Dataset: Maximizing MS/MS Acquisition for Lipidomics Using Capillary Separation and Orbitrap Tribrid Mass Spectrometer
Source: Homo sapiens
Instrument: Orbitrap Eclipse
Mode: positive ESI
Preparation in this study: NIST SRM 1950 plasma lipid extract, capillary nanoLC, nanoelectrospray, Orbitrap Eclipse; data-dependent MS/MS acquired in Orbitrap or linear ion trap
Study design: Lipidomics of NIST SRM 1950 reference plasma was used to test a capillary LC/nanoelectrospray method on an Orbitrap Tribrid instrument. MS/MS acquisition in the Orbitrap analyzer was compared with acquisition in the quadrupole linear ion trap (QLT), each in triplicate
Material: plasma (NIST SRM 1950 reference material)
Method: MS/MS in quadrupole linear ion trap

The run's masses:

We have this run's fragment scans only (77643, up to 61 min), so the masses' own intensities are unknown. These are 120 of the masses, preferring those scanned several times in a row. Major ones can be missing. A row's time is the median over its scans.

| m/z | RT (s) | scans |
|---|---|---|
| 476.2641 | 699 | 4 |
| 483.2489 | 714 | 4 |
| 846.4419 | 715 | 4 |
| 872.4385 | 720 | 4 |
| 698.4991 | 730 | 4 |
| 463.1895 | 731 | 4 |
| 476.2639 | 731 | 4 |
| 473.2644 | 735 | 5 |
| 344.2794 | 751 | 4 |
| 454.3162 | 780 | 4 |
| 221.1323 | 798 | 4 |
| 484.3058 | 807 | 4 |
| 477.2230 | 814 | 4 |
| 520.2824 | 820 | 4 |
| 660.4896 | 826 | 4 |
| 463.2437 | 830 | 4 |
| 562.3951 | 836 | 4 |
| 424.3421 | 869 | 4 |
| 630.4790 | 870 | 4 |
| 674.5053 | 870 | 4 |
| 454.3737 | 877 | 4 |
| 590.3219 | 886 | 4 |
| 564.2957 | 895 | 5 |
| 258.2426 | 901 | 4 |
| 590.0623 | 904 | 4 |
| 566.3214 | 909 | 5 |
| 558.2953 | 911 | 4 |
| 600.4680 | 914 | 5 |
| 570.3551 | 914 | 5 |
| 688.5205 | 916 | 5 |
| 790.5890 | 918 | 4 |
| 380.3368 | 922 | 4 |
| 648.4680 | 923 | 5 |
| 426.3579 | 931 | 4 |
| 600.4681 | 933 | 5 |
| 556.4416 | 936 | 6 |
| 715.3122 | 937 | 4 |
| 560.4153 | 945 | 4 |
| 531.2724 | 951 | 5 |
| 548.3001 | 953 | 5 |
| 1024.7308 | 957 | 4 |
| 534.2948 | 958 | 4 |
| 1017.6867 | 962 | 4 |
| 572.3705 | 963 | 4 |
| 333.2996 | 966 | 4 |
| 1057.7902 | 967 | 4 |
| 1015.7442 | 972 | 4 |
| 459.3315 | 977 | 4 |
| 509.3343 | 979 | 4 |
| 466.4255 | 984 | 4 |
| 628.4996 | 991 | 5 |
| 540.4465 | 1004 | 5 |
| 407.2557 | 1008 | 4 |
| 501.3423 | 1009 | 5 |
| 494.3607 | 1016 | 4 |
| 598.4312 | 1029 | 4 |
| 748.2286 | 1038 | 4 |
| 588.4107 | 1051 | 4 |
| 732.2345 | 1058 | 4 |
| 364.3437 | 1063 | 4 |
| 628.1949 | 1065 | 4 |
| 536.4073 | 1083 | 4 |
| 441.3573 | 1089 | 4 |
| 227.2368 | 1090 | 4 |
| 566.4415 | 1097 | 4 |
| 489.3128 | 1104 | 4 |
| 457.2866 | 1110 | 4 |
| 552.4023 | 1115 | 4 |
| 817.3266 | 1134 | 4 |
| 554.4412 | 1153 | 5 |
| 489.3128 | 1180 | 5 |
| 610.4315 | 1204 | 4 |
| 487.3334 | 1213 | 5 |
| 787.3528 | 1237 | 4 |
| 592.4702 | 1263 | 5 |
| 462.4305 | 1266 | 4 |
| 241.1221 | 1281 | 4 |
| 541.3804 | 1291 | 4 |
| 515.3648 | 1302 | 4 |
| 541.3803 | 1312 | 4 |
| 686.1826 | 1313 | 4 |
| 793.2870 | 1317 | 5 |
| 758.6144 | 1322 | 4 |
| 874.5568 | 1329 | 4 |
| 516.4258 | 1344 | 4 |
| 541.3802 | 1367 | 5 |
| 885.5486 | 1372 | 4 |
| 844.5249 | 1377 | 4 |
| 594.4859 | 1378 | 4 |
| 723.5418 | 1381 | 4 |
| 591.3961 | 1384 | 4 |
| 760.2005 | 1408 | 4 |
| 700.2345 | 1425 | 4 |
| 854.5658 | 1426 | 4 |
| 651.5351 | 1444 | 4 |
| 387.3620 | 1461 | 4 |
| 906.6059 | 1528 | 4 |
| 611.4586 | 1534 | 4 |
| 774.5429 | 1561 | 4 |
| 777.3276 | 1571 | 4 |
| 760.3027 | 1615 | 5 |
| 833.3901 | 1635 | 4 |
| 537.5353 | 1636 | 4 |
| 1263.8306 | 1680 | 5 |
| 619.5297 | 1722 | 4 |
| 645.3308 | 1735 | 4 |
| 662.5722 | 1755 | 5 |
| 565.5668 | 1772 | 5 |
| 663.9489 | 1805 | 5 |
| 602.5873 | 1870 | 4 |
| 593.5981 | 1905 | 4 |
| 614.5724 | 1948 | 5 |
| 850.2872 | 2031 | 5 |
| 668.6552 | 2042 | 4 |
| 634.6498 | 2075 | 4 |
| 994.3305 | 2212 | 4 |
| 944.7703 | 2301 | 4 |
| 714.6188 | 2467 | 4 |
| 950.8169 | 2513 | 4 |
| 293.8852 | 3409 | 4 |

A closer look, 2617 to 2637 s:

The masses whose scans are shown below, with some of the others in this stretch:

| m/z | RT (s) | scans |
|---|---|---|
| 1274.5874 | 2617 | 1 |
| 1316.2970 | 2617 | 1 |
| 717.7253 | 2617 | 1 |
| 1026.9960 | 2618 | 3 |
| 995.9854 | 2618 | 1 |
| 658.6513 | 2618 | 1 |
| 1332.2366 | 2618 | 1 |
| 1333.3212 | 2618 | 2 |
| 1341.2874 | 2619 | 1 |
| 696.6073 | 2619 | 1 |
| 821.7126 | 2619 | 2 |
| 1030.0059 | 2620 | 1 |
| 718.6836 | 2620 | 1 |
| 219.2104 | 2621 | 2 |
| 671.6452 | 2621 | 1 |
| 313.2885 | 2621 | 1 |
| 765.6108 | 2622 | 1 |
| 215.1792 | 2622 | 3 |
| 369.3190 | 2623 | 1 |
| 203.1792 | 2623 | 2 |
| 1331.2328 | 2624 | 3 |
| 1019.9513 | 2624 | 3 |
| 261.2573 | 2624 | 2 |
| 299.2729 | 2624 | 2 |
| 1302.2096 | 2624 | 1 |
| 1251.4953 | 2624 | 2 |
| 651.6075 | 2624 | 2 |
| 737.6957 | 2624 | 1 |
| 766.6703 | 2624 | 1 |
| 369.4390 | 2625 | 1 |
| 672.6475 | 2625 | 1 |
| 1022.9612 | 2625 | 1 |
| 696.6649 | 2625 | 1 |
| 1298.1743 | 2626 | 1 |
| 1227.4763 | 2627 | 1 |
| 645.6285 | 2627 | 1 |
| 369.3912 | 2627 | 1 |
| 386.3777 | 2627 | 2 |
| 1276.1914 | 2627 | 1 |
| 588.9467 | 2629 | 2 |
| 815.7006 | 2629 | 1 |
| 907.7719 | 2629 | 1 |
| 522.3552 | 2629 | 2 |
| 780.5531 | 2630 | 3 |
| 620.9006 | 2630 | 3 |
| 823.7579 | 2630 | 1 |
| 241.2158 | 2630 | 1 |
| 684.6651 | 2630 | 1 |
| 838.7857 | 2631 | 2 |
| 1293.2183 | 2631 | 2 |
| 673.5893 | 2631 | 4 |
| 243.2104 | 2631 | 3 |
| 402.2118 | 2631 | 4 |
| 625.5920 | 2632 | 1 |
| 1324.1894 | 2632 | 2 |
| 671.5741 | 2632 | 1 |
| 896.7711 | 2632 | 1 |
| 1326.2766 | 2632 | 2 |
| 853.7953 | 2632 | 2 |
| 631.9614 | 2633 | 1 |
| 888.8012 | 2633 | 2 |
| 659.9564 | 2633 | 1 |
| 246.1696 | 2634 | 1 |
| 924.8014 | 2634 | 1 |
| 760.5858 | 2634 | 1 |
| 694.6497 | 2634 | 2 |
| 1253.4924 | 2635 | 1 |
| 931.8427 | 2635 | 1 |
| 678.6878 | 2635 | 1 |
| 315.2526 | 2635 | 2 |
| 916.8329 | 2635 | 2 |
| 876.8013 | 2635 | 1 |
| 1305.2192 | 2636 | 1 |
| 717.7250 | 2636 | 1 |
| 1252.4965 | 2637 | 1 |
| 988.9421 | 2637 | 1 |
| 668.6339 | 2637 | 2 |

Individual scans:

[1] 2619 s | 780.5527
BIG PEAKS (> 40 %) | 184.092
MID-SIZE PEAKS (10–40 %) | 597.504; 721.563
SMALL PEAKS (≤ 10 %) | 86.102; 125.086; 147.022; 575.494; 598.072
Tentative composition C44H79NO8P+. A better scan would help confirm this. Some main peaks are unassigned, so the spectrum may be mixed.

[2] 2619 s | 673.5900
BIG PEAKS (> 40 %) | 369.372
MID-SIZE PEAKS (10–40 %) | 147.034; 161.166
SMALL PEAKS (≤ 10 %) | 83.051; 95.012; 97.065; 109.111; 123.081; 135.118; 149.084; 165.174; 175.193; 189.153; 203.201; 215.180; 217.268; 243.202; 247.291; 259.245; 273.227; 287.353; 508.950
Likely formula C45H78O2 ([M+Na]+, ion C45H78NaO2+). Estimated probability 0.76. Class: Steroids and steroid derivatives. A better scan would help confirm this.
Assigned peaks: 369.372 = C24H49O2+

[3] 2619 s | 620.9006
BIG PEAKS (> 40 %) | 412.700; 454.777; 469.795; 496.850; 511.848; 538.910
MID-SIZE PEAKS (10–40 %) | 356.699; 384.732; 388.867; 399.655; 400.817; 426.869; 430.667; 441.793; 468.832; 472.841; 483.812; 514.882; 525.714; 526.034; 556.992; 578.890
Likely inorganic or metal-containing ion. Estimated probability 0.65.

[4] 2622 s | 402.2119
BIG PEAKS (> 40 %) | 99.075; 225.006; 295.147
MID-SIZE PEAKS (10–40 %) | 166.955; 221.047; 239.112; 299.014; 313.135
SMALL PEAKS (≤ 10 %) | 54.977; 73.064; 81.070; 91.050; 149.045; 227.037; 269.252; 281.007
Likely siloxane background ion. A better scan would help confirm this. Estimated probability 0.93.

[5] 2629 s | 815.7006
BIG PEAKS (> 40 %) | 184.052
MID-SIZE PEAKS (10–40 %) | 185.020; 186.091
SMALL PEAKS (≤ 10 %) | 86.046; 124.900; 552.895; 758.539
A weak lead: SM 42:1;O2, C47H95N2O6P, [M+H]+. Estimated probability 0.53.
Assigned peaks: 186.091 = C12H12NO+; 185.020 = C4H10O6P+

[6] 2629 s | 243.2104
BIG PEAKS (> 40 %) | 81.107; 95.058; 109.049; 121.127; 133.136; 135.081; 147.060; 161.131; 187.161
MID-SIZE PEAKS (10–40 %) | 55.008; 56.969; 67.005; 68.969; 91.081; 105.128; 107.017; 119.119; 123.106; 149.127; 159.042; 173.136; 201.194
Tentative composition C18H27+. A better scan would help confirm this. Some main peaks are unassigned, so the spectrum may be mixed.

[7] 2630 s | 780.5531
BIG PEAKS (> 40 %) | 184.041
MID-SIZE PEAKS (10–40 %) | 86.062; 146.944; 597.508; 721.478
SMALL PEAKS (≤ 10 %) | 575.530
Tentative composition C44H79NO8P+. A better scan would help confirm this.

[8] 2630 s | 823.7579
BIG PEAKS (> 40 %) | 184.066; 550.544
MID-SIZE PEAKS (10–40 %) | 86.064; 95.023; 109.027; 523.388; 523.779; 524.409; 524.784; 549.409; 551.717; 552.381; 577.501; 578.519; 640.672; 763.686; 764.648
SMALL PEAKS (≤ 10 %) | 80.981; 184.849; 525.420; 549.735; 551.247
Tentative composition C51H100NO6+. The selected precursor is its M+1 isotope peak.

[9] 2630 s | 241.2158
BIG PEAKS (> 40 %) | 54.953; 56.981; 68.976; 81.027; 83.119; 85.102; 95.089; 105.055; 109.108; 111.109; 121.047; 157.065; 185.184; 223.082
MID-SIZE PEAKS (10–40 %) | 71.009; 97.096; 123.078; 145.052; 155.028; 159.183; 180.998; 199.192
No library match. No formula scored well.

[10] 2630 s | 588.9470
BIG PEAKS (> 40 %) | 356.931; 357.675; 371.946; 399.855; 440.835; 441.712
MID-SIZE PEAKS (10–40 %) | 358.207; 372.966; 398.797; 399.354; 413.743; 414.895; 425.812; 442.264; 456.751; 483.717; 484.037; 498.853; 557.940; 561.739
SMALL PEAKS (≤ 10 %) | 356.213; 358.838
Likely inorganic or metal-containing ion. Estimated probability 0.65.

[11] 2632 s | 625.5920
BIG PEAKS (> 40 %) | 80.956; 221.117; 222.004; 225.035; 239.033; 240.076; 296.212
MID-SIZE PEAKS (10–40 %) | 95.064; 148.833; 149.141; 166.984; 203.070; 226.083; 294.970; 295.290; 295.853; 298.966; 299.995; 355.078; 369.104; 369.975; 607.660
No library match. No formula scored well.

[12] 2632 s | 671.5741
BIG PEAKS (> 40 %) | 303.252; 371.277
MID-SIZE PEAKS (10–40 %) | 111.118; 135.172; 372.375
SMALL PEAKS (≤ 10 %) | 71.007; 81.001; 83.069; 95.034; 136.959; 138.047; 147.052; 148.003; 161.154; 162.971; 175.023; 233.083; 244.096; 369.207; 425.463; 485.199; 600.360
Tentative composition C45H76NaO2+. Another ion of the same compound would help confirm this.

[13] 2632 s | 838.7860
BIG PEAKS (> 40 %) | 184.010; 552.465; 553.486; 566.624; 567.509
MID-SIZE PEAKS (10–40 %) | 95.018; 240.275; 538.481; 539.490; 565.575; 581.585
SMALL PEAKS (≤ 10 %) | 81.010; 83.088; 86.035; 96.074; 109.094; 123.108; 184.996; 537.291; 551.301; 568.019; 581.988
Tentative composition C52H104NO6+. Some main peaks are unassigned, so the spectrum may be mixed.

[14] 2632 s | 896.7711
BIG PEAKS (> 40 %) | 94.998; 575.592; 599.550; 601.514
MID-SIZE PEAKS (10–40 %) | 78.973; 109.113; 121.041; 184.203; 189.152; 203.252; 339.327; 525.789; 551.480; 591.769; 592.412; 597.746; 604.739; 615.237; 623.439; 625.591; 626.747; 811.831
Tentative composition C57H102NO6+.

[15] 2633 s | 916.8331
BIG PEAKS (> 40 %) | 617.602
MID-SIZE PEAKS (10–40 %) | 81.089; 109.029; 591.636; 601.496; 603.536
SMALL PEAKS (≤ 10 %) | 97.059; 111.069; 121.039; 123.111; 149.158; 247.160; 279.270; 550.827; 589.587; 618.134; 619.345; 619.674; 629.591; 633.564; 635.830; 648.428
Ion formula C58H110NO6+; adduct and structure open.

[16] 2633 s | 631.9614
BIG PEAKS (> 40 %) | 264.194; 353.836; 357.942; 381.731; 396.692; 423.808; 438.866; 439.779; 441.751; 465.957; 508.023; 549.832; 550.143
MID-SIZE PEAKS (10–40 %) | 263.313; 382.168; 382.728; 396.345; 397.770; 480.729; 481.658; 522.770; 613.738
Likely inorganic or metal-containing ion. Estimated probability 0.65.

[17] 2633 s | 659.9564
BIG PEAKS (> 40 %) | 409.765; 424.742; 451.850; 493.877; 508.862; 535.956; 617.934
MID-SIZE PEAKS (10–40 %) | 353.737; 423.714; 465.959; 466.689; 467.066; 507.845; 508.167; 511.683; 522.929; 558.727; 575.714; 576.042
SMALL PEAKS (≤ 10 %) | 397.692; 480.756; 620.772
Likely inorganic or metal-containing ion. Estimated probability 0.65.

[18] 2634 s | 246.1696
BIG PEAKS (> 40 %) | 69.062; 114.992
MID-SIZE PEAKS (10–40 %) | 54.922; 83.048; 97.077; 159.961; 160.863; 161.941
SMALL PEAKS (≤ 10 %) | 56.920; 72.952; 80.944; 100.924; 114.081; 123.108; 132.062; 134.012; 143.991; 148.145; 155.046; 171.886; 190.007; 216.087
Tentative composition C12H24NO4+. A better scan would help confirm this. Some main peaks are unassigned, so the spectrum may be mixed.

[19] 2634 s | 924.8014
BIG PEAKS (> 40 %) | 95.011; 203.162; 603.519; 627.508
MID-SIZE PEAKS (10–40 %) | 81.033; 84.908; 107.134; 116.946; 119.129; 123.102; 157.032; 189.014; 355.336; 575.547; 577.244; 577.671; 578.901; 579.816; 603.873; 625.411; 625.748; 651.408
Ion formula C59H106NO6+; adduct and structure open. Some main peaks are unassigned, so the spectrum may be mixed.

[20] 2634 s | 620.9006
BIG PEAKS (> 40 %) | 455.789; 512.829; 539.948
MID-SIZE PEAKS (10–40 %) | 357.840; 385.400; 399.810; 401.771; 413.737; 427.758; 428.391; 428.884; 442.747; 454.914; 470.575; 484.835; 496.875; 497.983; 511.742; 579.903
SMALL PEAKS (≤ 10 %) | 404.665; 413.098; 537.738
Likely inorganic or metal-containing ion. Estimated probability 0.65.

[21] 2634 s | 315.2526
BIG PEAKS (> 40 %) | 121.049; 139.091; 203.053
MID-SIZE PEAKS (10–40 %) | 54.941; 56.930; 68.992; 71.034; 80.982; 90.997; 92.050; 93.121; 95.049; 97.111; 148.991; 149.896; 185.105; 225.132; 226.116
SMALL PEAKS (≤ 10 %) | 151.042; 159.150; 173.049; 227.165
Ion formula C18H35O4+; adduct and structure open. A better scan would help confirm this. Some main peaks are unassigned, so the spectrum may be mixed.

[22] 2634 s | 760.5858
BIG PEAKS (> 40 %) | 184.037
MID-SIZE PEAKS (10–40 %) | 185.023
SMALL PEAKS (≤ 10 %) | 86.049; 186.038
Ion formula C42H83NO8P+; adduct and structure open. Estimated probability 0.98. Class: Glycerophospholipids.
Assigned peaks: 184.037 = C4H11NO5P+

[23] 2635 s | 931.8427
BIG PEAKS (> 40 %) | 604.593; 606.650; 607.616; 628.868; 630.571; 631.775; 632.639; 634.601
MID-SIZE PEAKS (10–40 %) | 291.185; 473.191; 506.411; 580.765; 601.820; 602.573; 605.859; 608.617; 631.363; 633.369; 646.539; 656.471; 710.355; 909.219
Tentative composition C58H111N2O6+. Another ion of the same compound would help confirm this.

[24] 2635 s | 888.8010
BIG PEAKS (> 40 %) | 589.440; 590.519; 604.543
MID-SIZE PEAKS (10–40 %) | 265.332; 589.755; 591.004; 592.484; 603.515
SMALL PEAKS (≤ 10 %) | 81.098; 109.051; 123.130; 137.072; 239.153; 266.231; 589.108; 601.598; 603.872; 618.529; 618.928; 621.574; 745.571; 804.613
Tentative composition C56H106NO6+.

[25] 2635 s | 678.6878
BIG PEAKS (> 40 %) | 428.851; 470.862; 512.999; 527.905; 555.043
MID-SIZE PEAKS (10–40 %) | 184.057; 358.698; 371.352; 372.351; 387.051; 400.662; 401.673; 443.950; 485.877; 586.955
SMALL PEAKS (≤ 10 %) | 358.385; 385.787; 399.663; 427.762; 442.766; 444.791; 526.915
Likely inorganic or metal-containing ion. Estimated probability 0.65.

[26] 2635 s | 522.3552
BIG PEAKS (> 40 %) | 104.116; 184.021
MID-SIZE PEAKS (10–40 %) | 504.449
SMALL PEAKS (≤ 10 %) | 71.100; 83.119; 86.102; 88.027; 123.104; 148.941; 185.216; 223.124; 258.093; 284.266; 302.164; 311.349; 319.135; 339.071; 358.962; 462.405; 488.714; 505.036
Tentative composition C26H53NO7P+. A better scan would help confirm this. Some main peaks are unassigned, so the spectrum may be mixed.

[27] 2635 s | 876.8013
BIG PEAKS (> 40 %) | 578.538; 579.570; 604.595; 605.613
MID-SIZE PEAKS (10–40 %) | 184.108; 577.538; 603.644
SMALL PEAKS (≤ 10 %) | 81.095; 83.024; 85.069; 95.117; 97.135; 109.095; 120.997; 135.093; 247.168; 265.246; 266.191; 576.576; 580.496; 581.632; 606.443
Tentative composition C55H106NO6+.

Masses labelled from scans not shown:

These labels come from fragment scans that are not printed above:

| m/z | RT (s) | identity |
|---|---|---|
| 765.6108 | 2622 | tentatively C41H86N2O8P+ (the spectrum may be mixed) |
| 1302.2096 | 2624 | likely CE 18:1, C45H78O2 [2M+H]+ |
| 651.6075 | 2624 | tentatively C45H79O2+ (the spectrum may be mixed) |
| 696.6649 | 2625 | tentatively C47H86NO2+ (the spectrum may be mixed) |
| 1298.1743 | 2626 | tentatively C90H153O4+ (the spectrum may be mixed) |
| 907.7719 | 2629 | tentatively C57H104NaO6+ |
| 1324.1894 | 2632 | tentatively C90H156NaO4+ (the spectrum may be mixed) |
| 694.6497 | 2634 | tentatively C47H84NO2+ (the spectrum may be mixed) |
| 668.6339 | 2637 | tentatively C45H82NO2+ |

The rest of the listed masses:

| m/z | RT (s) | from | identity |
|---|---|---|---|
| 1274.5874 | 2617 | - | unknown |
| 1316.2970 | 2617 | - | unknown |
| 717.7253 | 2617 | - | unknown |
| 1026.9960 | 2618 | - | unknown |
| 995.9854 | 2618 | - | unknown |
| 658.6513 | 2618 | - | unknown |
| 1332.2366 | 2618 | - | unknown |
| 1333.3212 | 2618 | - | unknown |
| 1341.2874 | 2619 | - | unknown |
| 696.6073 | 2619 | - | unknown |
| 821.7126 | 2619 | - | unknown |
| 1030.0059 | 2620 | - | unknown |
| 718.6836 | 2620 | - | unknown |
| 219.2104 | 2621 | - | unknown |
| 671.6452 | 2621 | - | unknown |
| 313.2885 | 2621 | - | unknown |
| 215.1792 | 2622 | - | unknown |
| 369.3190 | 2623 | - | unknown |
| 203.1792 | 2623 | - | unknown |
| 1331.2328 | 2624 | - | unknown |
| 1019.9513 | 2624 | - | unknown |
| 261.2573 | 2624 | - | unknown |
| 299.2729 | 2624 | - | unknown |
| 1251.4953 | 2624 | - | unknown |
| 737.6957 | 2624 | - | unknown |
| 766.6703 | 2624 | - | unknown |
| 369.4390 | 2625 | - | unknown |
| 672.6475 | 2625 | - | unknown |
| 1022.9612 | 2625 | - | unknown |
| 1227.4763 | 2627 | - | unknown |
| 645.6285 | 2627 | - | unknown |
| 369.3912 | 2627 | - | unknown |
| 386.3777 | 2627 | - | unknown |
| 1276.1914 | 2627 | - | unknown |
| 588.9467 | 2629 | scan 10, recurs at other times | probably an inorganic or metal-containing ion (perhaps background, or a peak's tail) |
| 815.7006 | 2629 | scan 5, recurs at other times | tentatively SM 42:1;O2, C47H95N2O6P [M+H]+ (perhaps background, or a peak's tail) |
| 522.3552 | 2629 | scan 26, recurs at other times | tentatively C26H53NO7P+ (the spectrum may be mixed) (perhaps background, or a peak's tail) |
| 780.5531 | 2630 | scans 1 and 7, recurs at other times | tentatively C44H79NO8P+ (the spectrum may be mixed) (perhaps background, or a peak's tail) |
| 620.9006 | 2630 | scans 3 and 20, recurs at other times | probably an inorganic or metal-containing ion (perhaps background, or a peak's tail) |
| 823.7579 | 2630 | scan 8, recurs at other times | perhaps an isotope peak of C51H100NO6+ (perhaps background, or a peak's tail) |
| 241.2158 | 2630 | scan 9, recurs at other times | unknown (perhaps background, or a peak's tail) |
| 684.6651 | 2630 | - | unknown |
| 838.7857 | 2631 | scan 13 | tentatively C52H104NO6+ (the spectrum may be mixed) |
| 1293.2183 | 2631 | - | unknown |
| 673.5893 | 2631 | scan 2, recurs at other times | probably C45H78O2 [M+Na]+ (perhaps background, or a peak's tail) |
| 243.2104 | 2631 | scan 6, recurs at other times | tentatively C18H27+ (the spectrum may be mixed) (perhaps background, or a peak's tail) |
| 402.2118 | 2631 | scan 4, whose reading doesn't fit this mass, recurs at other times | unknown (perhaps background, or a peak's tail) |
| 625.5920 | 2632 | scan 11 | unknown |
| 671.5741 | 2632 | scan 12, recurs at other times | tentatively C45H76NaO2+ (perhaps background, or a peak's tail) |
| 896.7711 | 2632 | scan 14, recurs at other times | tentatively C57H102NO6+ (perhaps background, or a peak's tail) |
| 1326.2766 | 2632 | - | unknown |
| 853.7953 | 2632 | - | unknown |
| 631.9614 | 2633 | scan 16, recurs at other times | probably an inorganic or metal-containing ion (perhaps background, or a peak's tail) |
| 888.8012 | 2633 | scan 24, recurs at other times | tentatively C56H106NO6+ (perhaps background, or a peak's tail) |
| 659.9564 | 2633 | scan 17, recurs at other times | probably an inorganic or metal-containing ion (perhaps background, or a peak's tail) |
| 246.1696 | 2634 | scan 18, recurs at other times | tentatively C12H24NO4+ (the spectrum may be mixed) (perhaps background, or a peak's tail) |
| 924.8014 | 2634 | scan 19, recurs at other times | probably C59H106NO6+ (the spectrum may be mixed) (perhaps background, or a peak's tail) |
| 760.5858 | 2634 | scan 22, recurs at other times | C42H83NO8P+ (perhaps background, or a peak's tail) |
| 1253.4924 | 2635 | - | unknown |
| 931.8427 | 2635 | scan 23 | tentatively C58H111N2O6+ |
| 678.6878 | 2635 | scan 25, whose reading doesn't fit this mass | unknown |
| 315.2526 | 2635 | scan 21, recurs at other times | probably C18H35O4+ (the spectrum may be mixed) (perhaps background, or a peak's tail) |
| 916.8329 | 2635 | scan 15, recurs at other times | probably C58H110NO6+ (perhaps background, or a peak's tail) |
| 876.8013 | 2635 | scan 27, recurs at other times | tentatively C55H106NO6+ (perhaps background, or a peak's tail) |
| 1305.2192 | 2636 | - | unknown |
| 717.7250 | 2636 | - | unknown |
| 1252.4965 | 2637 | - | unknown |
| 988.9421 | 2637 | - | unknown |